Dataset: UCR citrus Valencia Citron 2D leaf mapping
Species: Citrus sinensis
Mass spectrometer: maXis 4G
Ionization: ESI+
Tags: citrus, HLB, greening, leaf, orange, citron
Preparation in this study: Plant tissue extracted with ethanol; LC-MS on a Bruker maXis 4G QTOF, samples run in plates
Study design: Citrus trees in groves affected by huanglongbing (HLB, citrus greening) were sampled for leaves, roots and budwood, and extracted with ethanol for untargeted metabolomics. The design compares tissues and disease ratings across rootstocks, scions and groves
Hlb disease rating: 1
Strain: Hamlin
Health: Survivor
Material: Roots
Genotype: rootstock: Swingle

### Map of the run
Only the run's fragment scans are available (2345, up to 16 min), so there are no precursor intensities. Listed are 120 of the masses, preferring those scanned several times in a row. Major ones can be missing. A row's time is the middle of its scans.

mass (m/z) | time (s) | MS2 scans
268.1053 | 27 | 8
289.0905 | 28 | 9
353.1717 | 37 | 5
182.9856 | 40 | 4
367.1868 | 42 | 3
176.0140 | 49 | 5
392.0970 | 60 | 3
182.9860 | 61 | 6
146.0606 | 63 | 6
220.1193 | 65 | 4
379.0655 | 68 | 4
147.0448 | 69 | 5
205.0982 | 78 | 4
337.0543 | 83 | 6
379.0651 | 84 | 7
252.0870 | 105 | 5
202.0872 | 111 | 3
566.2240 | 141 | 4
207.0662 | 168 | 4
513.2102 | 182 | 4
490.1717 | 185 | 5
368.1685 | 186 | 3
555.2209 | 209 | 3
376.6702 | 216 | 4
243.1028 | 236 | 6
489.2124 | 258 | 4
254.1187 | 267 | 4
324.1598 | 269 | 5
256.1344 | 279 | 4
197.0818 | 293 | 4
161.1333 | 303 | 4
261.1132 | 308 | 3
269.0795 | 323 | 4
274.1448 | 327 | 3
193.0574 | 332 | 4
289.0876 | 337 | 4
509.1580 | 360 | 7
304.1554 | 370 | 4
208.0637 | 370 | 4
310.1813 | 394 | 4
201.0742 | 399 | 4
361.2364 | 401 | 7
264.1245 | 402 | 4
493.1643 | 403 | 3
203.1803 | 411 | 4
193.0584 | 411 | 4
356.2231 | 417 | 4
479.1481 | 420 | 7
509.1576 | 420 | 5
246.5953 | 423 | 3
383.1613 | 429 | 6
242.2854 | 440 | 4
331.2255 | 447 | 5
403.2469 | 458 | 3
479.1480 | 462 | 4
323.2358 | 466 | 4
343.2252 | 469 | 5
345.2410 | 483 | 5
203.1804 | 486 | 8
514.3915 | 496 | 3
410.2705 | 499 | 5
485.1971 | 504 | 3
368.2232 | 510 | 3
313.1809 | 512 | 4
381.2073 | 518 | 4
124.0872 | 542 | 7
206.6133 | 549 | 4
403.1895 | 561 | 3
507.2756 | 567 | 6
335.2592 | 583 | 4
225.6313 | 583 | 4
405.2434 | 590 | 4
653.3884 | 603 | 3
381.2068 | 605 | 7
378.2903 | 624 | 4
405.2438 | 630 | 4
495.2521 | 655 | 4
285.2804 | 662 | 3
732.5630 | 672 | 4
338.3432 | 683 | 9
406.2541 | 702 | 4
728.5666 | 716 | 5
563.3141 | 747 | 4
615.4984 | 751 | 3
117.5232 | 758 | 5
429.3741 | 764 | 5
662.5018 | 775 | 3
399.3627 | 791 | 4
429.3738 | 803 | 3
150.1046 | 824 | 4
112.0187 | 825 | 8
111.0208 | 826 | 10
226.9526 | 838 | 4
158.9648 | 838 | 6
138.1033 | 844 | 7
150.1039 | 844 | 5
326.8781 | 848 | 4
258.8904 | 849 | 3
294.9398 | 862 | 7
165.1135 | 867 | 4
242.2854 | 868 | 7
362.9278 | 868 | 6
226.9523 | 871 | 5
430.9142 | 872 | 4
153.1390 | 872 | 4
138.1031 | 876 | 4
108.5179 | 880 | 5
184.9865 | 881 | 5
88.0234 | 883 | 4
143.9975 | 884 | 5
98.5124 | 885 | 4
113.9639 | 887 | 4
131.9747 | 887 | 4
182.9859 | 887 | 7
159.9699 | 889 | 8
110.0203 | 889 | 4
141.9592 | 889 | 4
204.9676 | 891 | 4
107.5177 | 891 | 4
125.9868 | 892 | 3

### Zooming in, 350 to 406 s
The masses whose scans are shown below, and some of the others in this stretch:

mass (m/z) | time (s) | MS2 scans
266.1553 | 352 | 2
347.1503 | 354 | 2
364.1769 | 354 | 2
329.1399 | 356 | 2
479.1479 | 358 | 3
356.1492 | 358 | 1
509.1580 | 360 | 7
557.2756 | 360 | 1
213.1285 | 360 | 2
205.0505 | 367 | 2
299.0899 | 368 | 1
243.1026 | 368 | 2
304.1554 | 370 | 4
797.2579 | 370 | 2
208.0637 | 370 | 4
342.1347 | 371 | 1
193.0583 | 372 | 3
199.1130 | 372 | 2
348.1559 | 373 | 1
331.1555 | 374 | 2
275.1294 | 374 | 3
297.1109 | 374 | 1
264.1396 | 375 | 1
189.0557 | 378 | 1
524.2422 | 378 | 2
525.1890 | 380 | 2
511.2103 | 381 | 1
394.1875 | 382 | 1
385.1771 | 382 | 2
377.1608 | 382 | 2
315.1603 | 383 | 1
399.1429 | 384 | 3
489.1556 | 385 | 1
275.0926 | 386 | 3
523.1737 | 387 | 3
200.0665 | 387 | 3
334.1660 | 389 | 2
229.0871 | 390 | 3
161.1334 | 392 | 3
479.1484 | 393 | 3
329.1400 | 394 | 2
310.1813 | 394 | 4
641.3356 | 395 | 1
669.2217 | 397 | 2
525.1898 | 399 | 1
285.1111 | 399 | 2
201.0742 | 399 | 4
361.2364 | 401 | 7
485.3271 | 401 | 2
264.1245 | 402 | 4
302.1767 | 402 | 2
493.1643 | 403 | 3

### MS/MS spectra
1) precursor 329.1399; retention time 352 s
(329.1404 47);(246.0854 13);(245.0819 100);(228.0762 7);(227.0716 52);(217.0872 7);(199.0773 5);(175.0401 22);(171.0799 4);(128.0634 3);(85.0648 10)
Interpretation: Composition C19H21O5+; not identified further. (p = 1.00). Likely class: Coumarins and derivatives.
Assigned peaks: 85.0648 = C5H9O+; 175.0401 = C10H7O3+; 199.0773 = C13H11O2+; 217.0872 = C13H13O3+; 227.0716 = C14H11O3+; 245.0819 = C14H13O4+ (C5H8O lost); 329.1404 = C19H21O5+ (precursor)
Candidates for C19H22O6 [M+H-H2O]+, with the chance of each: CC(C)CC(=O)OC1C(O)c2c(ccc3ccc(=O)oc23)OC1(C)C, p=0.13; something else, p=0.87

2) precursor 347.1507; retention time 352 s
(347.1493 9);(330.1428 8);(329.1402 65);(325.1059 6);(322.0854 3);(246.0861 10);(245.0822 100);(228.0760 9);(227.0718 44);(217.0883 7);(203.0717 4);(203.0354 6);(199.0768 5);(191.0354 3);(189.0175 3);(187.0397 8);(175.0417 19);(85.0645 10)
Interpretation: Likely formula C19H22O6 ([M+H]+, ion C19H23O6+). (p = 1.00). Likely class: Coumarins and derivatives.
Assigned peaks: 85.0645 = C5H9O+; 187.0397 = C11H7O3+; 199.0768 = C13H11O2+; 203.0354 = C11H7O4+; 203.0717 = C12H11O3+; 217.0883 = C13H13O3+; 227.0718 = C14H11O3+; 245.0822 = C14H13O4+; 329.1402 = C19H21O5+ (H2O lost); 347.1493 = C19H23O6+ (precursor)
Candidates for C19H22O6 [M+H]+, with the chance of each: CC(C)CC(=O)OC1C(O)c2c(ccc3ccc(=O)oc23)OC1(C)C, p=0.47; CCC(C)C(=O)OC1C(O)c2c(ccc3ccc(=O)oc23)OC1(C)C, p=0.08; CC(C)CC(=O)OC1c2c(ccc3ccc(=O)oc23)OC(C)(C)C1O, p=0.03; something else, p=0.42

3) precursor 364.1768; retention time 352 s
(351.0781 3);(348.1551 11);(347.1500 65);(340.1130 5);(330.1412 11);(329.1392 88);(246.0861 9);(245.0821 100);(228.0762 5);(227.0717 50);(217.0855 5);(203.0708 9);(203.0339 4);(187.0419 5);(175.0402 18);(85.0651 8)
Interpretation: Elutes with scan 2, and the two masses fit one molecule, C19H22O6, as [M+H]+ there and [M+NH4]+ here. Tentatively CC(C)CC(=O)OC1C(O)c2c(ccc3ccc(=O)oc23)OC1(C)C or a related isomer (C19H22O6, [M+NH4]+). (p = 0.51). Likely class: Coumarins and derivatives.
Assigned peaks: 85.0651 = C5H9O+; 175.0402 = C10H7O3+; 203.0708 = C12H11O3+; 217.0855 = C13H13O3+; 245.0821 = C14H13O4+; 329.1392 = C19H21O5+ (H2O + NH3 lost); 347.1500 = C19H23O6+ (NH3 lost)
Candidates for C19H22O6 [M+NH4]+, with the chance of each: CC(C)CC(=O)OC1C(O)c2c(ccc3ccc(=O)oc23)OC1(C)C, p=0.34; CC(C)CC(=O)OC1c2c(ccc3ccc(=O)oc23)OC(C)(C)C1O, p=0.08; CCC(C)C(=O)OC1C(O)c2c(ccc3ccc(=O)oc23)OC1(C)C, p=0.06; CCC(C)C(=O)OC1c2c(ccc3ccc(=O)oc23)OC(C)(C)C1O, p=0.03; something else, p=0.49

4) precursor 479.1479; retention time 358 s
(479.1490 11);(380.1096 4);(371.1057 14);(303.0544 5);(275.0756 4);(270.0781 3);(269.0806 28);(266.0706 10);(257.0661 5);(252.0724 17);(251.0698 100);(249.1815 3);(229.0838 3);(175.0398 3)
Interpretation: Composition C28H24NaO6+; not identified further. (p = 0.99) Likely class: Coumarins and derivatives.

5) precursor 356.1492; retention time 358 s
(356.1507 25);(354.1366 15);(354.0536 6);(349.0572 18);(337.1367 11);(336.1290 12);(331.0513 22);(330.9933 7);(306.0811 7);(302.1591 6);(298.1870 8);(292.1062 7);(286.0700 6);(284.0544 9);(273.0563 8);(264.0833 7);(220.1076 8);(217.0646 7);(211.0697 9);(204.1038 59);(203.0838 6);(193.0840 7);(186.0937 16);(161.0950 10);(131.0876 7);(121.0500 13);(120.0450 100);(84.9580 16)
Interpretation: Likely formula C20H21NO5 ([M+H]+, ion C20H22NO5+). (p = 0.75).
Assigned peaks: 120.0450 = C7H6NO+; 186.0937 = C12H12NO+; 204.1038 = C12H14NO2+; 284.0544 = C15H10NO5+ (C5H12 lost); 286.0700 = C15H12NO5+ (C5H10 lost); 356.1507 = C20H22NO5+ (precursor)

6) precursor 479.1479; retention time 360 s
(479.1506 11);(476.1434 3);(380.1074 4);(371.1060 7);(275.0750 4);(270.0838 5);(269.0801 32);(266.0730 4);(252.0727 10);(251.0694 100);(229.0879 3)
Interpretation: Composition C28H24NaO6+; not identified further. (p = 0.99) Likely class: Coumarins and derivatives.

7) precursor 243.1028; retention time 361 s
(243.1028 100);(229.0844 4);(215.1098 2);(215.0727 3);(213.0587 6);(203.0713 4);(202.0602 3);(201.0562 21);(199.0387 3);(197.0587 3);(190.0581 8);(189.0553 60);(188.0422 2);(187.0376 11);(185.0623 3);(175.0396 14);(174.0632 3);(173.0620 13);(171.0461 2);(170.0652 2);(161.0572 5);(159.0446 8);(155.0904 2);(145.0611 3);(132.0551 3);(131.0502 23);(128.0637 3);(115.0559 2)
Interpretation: Composition C15H15O3+; not identified further. (p = 1.00). Likely class: Coumarins and derivatives.
Assigned peaks: 131.0502 = C9H7O+; 159.0446 = C10H7O2+ (C5H8O lost); 171.0461 = C11H7O2+ (C4H8O lost); 175.0396 = C10H7O3+ (C5H8 lost); 189.0553 = C11H9O3+ (C4H6 lost); 197.0587 = C13H9O2+ (C2H6O lost); 199.0387 = C12H7O3+ (C3H8 lost); 201.0562 = C12H9O3+ (C3H6 lost); 203.0713 = C12H11O3+ (C3H4 lost); 215.0727 = C13H11O3+ (C2H4 lost); 243.1028 = C15H15O3+ (precursor)

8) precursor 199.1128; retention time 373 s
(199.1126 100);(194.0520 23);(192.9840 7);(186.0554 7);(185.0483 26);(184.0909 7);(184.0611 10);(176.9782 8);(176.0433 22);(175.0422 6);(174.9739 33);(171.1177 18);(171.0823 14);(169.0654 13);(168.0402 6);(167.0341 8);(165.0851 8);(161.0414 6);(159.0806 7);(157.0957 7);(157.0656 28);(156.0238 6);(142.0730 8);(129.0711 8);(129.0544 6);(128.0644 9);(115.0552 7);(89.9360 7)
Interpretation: Composition C14H15O+; not identified further. This scan alone may not settle the call.

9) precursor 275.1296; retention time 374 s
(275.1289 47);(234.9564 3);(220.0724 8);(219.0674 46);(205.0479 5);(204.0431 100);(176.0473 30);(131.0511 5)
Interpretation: Level 3: C16H18O4 | [M+H]+ | O-Methylcedrelopsin or isomer | COc1cc2ccc(=O)oc2c(CC=C(C)C)c1OC. Class: Phenylpropanoids and polyketides / Coumarins and derivatives.
Assigned peaks: 219.0674 = C12H11O4+ (C4H8 lost); 275.1289 = C16H19O4+ (precursor)

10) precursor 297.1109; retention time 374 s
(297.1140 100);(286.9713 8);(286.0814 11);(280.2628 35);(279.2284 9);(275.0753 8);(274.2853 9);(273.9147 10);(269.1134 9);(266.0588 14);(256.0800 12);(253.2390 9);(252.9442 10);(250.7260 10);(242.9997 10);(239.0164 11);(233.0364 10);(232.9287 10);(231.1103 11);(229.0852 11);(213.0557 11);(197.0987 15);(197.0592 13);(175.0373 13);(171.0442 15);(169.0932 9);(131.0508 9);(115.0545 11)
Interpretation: Comes out with scan 9, and together they fit one molecule, C16H18O4, as [M+H]+ there and [M+Na]+ here. That would make the ion C16H18NaO4+.

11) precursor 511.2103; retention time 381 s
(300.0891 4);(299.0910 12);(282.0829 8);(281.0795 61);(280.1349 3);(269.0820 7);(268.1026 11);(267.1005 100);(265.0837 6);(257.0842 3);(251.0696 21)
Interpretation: Composition C30H32NaO6+; not identified further. (p = 0.94).
Assigned peaks: 265.0837 = C15H14NaO3+

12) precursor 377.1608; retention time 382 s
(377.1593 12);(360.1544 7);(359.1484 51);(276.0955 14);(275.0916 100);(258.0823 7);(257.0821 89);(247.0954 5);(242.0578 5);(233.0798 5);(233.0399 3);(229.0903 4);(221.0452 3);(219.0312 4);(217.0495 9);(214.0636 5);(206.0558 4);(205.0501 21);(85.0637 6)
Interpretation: Likely formula C20H24O7 ([M+H]+, ion C20H25O7+). (p = 0.98). Likely class: Coumarins and derivatives.
Assigned peaks: 85.0637 = C5H9O+; 205.0501 = C11H9O4+; 217.0495 = C12H9O4+; 219.0312 = C11H7O5+; 233.0798 = C13H13O4+; 247.0954 = C14H15O4+; 257.0821 = C15H13O4+; 275.0916 = C15H15O5+; 359.1484 = C20H23O6+ (H2O lost); 377.1593 = C20H25O7+ (precursor)

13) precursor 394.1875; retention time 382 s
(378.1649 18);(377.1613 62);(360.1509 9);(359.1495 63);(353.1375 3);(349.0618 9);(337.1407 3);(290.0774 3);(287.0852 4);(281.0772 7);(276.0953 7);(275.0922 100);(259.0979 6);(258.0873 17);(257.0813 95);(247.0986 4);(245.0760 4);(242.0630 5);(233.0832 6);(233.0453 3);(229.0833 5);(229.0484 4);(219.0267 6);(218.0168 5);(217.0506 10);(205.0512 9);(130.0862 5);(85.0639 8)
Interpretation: Elutes with scan 12, and together they fit one molecule, C20H24O7, as [M+H]+ there and [M+NH4]+ here. So this ion is probably C20H28NO7+.
Assigned peaks: 85.0639 = C5H9O+; 205.0512 = C11H9O4+; 217.0506 = C12H9O4+; 233.0832 = C13H13O4+; 247.0986 = C14H15O4+; 259.0979 = C15H15O4+; 275.0922 = C15H15O5+; 359.1495 = C20H23O6+ (H2O + NH3 lost); 377.1613 = C20H25O7+ (NH3 lost)
Candidates for C20H24O7 [M+NH4]+, with the chance of each: Grandmarin isovalerate, COc1cc2c(c3oc(=O)ccc13)C(O)C(OC(=O)CC(C)C)C(C)(C)O2, p=0.06; COc1ccc2ccc(=O)oc2c1C1OC1C(C)(O)COC(=O)CC(C)C, p=0.04; something else, p=0.90

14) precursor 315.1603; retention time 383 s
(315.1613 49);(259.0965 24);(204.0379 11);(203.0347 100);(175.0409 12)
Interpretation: Likely formula C19H22O4 ([M+H]+, ion C19H23O4+). (p = 0.97).
Assigned peaks: 175.0409 = C10H7O3+; 203.0347 = C11H7O4+; 259.0965 = C15H15O4+ (C4H8 lost); 315.1613 = C19H23O4+ (precursor)
Candidates for C19H22O4 [M+H]+, with the chance of each: Eriosemation, CC(C)=CCc1c(O)c(CC=C(C)C)c2occc(=O)c2c1O, p=0.23; something else, p=0.77

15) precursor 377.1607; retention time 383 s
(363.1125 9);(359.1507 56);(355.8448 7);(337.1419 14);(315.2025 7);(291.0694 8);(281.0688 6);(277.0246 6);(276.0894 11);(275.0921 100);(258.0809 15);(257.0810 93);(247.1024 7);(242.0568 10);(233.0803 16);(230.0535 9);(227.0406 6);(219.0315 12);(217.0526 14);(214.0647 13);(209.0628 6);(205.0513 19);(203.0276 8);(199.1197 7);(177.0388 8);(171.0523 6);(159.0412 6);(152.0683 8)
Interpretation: Likely formula C20H24O7 ([M+H]+, ion C20H25O7+). (p = 0.92). Likely class: Coumarins and derivatives.
Assigned peaks: 177.0388 = C6H9O6+; 205.0513 = C11H9O4+; 219.0315 = C11H7O5+; 233.0803 = C13H13O4+; 257.0810 = C15H13O4+; 275.0921 = C15H15O5+; 281.0688 = C13H13O7+ (C7H12 lost); 359.1507 = C20H23O6+ (H2O lost)

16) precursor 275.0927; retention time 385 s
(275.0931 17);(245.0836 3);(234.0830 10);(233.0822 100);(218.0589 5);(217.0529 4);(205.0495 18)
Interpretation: Composition C15H15O5+; not identified further. Possibly formed in the source. (p = 1.00).
Assigned peaks: 205.0495 = C11H9O4+ (C4H6O lost); 233.0822 = C13H13O4+ (C2H2O lost); 275.0931 = C15H15O5+ (precursor)

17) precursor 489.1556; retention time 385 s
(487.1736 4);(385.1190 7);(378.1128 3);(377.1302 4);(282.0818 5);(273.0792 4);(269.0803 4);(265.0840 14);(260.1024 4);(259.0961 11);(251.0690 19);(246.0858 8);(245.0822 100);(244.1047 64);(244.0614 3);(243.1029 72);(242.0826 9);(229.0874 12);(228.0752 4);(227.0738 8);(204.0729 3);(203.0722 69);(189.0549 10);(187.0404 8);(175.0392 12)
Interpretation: Composition C28H25O8+; not identified further. (p = 0.97). Likely class: Coumarins and derivatives.
Assigned peaks: 175.0392 = C10H7O3+; 187.0404 = C11H7O3+; 189.0549 = C11H9O3+; 203.0722 = C12H11O3+; 229.0874 = C14H13O3+; 243.1029 = C15H15O3+; 245.0822 = C14H13O4+; 251.0690 = C16H11O3+; 259.0961 = C15H15O4+; 269.0803 = C16H13O4+

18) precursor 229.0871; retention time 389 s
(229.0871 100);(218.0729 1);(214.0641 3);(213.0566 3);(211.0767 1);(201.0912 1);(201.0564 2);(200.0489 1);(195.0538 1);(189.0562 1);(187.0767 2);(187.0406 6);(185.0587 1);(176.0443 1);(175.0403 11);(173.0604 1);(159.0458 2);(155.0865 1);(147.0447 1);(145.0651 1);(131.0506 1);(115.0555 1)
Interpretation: Composition C14H13O3+; not identified further. (p = 1.00). Likely class: Coumarins and derivatives.
Assigned peaks: 115.0555 = C9H7+; 131.0506 = C9H7O+ (C5H6O2 lost); 145.0651 = C10H9O+ (C4H4O2 lost); 147.0447 = C9H7O2+ (C5H6O lost); 155.0865 = C12H11+ (C2H2O3 lost); 159.0458 = C10H7O2+ (C4H6O lost); 173.0604 = C11H9O2+ (C3H4O lost); 175.0403 = C10H7O3+ (C4H6 lost); 187.0406 = C11H7O3+ (C3H6 lost); 187.0767 = C12H11O2+ (C2H2O lost); 189.0562 = C11H9O3+ (C3H4 lost); 201.0564 = C12H9O3+ (C2H4 lost); 201.0912 = C13H13O2+ (CO lost); 211.0767 = C14H11O2+ (H2O lost); 213.0566 = C13H9O3+ (CH4 lost); 229.0871 = C14H13O3+ (precursor)

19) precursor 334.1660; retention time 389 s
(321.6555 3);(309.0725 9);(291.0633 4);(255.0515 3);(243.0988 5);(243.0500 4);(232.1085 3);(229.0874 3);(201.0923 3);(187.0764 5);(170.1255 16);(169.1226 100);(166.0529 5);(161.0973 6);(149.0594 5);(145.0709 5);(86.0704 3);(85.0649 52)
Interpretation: Composition C18H24NO5+; not identified further. (p = 0.99). Likely class: Benzene and substituted derivatives.
Assigned peaks: 85.0649 = C5H9O+; 149.0594 = C9H9O2+; 161.0973 = C11H13O+; 169.1226 = C10H17O2+; 187.0764 = C12H11O2+

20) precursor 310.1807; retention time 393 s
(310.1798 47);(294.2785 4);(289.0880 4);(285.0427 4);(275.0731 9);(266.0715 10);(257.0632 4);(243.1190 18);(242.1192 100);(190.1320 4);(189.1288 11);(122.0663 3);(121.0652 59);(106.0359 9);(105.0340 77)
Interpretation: Composition C20H24NO2+; not identified further. (p = 1.00). Likely class: Benzene and substituted derivatives.
Assigned peaks: 105.0340 = C7H5O+; 121.0652 = C8H9O+; 189.1288 = C13H17O+; 242.1192 = C15H16NO2+ (C5H8 lost); 243.1190 = C19H15+; 310.1798 = C20H24NO2+ (precursor)

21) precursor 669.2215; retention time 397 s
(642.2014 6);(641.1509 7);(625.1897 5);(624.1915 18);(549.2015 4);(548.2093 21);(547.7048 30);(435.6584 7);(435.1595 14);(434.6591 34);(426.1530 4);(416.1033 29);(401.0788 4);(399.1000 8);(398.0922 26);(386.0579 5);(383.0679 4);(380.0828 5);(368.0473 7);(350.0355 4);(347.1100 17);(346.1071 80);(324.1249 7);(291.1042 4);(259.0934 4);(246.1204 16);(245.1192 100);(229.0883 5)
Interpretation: Composition C38H34N2NaO8+; not identified further. This scan alone may not settle the call. (p = 0.92).
Assigned peaks: 229.0883 = C14H13O3+; 245.1192 = C15H17O3+; 625.1897 = C37H30NaO8+ (CH4N2 lost)

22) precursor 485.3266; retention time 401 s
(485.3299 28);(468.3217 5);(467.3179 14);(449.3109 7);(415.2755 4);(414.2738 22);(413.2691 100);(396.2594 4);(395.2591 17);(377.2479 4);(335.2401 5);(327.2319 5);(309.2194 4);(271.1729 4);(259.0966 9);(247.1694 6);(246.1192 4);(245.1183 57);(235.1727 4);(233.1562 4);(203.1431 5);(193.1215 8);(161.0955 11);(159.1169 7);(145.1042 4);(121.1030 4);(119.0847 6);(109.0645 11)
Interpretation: Composition C30H45O5+; not identified further. (p = 1.00).
Assigned peaks: 109.0645 = C7H9O+; 119.0847 = C9H11+; 121.1030 = C9H13+; 159.1169 = C12H15+; 161.0955 = C11H13O+; 193.1215 = C12H17O2+; 203.1431 = C14H19O+; 233.1562 = C15H21O2+; 245.1183 = C15H17O3+; 247.1694 = C16H23O2+; 259.0966 = C15H15O4+; 327.2319 = C22H31O2+; 335.2401 = C24H31O+; 395.2591 = C26H35O3+ (C4H10O2 lost); 413.2691 = C26H37O4+ (C4H8O lost); 449.3109 = C30H41O3+ (2 H2O lost); 467.3179 = C30H43O4+ (H2O lost); 485.3299 = C30H45O5+ (precursor)

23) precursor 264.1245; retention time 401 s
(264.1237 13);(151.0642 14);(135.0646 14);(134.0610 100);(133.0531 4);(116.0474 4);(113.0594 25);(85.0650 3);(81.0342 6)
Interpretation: Likely formula C14H17NO4 ([M+H]+, ion C14H18NO4+). (p = 0.97). Likely class: Benzene and substituted derivatives.
Assigned peaks: 81.0342 = C5H5O+; 113.0594 = C6H9O2+; 134.0610 = C8H8NO+; 264.1237 = C14H18NO4+ (precursor)

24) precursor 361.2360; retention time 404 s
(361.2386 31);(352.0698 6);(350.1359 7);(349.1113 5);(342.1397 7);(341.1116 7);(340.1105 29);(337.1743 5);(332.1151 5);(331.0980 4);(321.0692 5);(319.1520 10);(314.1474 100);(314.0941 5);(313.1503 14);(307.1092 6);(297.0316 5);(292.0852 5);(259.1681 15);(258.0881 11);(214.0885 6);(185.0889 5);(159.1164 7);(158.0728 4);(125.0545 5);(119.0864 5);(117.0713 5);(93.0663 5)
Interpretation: Composition C20H34NaO4+; not identified further. This scan alone may not settle the call. Some main peaks are unassigned, so the spectrum may be mixed.

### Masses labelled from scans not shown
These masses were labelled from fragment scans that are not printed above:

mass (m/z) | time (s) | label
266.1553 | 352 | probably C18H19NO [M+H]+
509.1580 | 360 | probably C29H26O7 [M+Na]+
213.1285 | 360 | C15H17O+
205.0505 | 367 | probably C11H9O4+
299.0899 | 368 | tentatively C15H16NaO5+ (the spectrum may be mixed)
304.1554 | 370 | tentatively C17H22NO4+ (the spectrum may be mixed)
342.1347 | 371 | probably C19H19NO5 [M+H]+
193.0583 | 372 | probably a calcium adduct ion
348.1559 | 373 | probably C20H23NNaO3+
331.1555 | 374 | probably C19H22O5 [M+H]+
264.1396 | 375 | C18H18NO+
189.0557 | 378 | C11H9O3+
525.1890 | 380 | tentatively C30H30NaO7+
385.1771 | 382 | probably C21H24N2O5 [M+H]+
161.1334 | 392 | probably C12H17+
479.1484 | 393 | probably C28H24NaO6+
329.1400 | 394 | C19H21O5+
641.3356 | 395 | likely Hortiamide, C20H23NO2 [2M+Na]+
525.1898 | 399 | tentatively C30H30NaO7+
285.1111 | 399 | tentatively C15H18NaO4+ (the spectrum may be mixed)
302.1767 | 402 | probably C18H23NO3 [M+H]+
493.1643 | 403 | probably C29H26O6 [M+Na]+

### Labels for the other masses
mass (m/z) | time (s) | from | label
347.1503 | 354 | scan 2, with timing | probably [M+H]+ of the molecule that gives 364.1769 (C19H22O6)
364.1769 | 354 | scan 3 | tentatively CC(C)CC(=O)OC1C(O)c2c(ccc3ccc(=O)oc23)OC1(C)C or an isomer, C19H22O6 [M+NH4]+
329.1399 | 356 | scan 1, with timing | probably [M+H-H2O]+ of the molecule that gives 364.1769 (C19H22O6)
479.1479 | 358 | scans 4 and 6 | C28H24NaO6+
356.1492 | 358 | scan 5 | probably C20H21NO5 [M+H]+
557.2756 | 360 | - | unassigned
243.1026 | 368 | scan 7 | C15H15O3+
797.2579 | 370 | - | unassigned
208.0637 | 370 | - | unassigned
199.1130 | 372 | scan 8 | probably C14H15O+
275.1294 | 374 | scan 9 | tentatively O-Methylcedrelopsin or an isomer, C16H18O4 [M+H]+
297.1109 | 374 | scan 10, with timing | probably [M+Na]+ of the molecule that gives 275.1294 (tentatively O-Methylcedrelopsin or an isomer)
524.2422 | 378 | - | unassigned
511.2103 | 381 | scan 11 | C30H32NaO6+
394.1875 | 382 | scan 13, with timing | probably [M+NH4]+ of the molecule that gives 377.1608 (C20H24O7)
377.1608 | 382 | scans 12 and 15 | probably C20H24O7 [M+H]+
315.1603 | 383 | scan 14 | probably C19H22O4 [M+H]+
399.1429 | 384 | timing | probably [M+Na]+ of the molecule that gives 377.1608 (C20H24O7)
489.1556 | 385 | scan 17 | C28H25O8+
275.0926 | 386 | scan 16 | C15H15O5+
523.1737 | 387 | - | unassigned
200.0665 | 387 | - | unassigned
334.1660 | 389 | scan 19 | C18H24NO5+
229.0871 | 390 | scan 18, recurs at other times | C14H13O3+ (perhaps background, or a peak's tail)
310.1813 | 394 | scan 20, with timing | probably [M+H]+ of the molecule that gives 641.3356 (likely Hortiamide)
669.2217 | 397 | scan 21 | probably C38H34N2NaO8+
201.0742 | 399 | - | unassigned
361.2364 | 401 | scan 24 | probably C20H34NaO4+ (the spectrum may be mixed)
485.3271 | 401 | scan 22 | C30H45O5+
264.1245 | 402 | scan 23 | probably C14H17NO4 [M+H]+

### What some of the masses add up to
- At 354 s, 3 masses probably come from one molecule, tentatively CC(C)CC(=O)OC1C(O)c2c(ccc3ccc(=O)oc23)OC1(C)C or an isomer (C19H22O6): 364.1769 [M+NH4]+, 347.1503 [M+H]+ and 329.1399 [M+H-H2O]+.
- At 374 s, 2 masses probably come from one molecule, tentatively O-Methylcedrelopsin or an isomer (C16H18O4): 275.1294 [M+H]+ and 297.1109 [M+Na]+.
- At 382 s, 3 masses probably come from one molecule, C20H24O7: 377.1608 [M+H]+, 399.1429 [M+Na]+ and 394.1875 [M+NH4]+.
- At 395 s, 2 masses probably come from one molecule, likely Hortiamide (C20H23NO2): 641.3356 [2M+Na]+ and 310.1813 [M+H]+.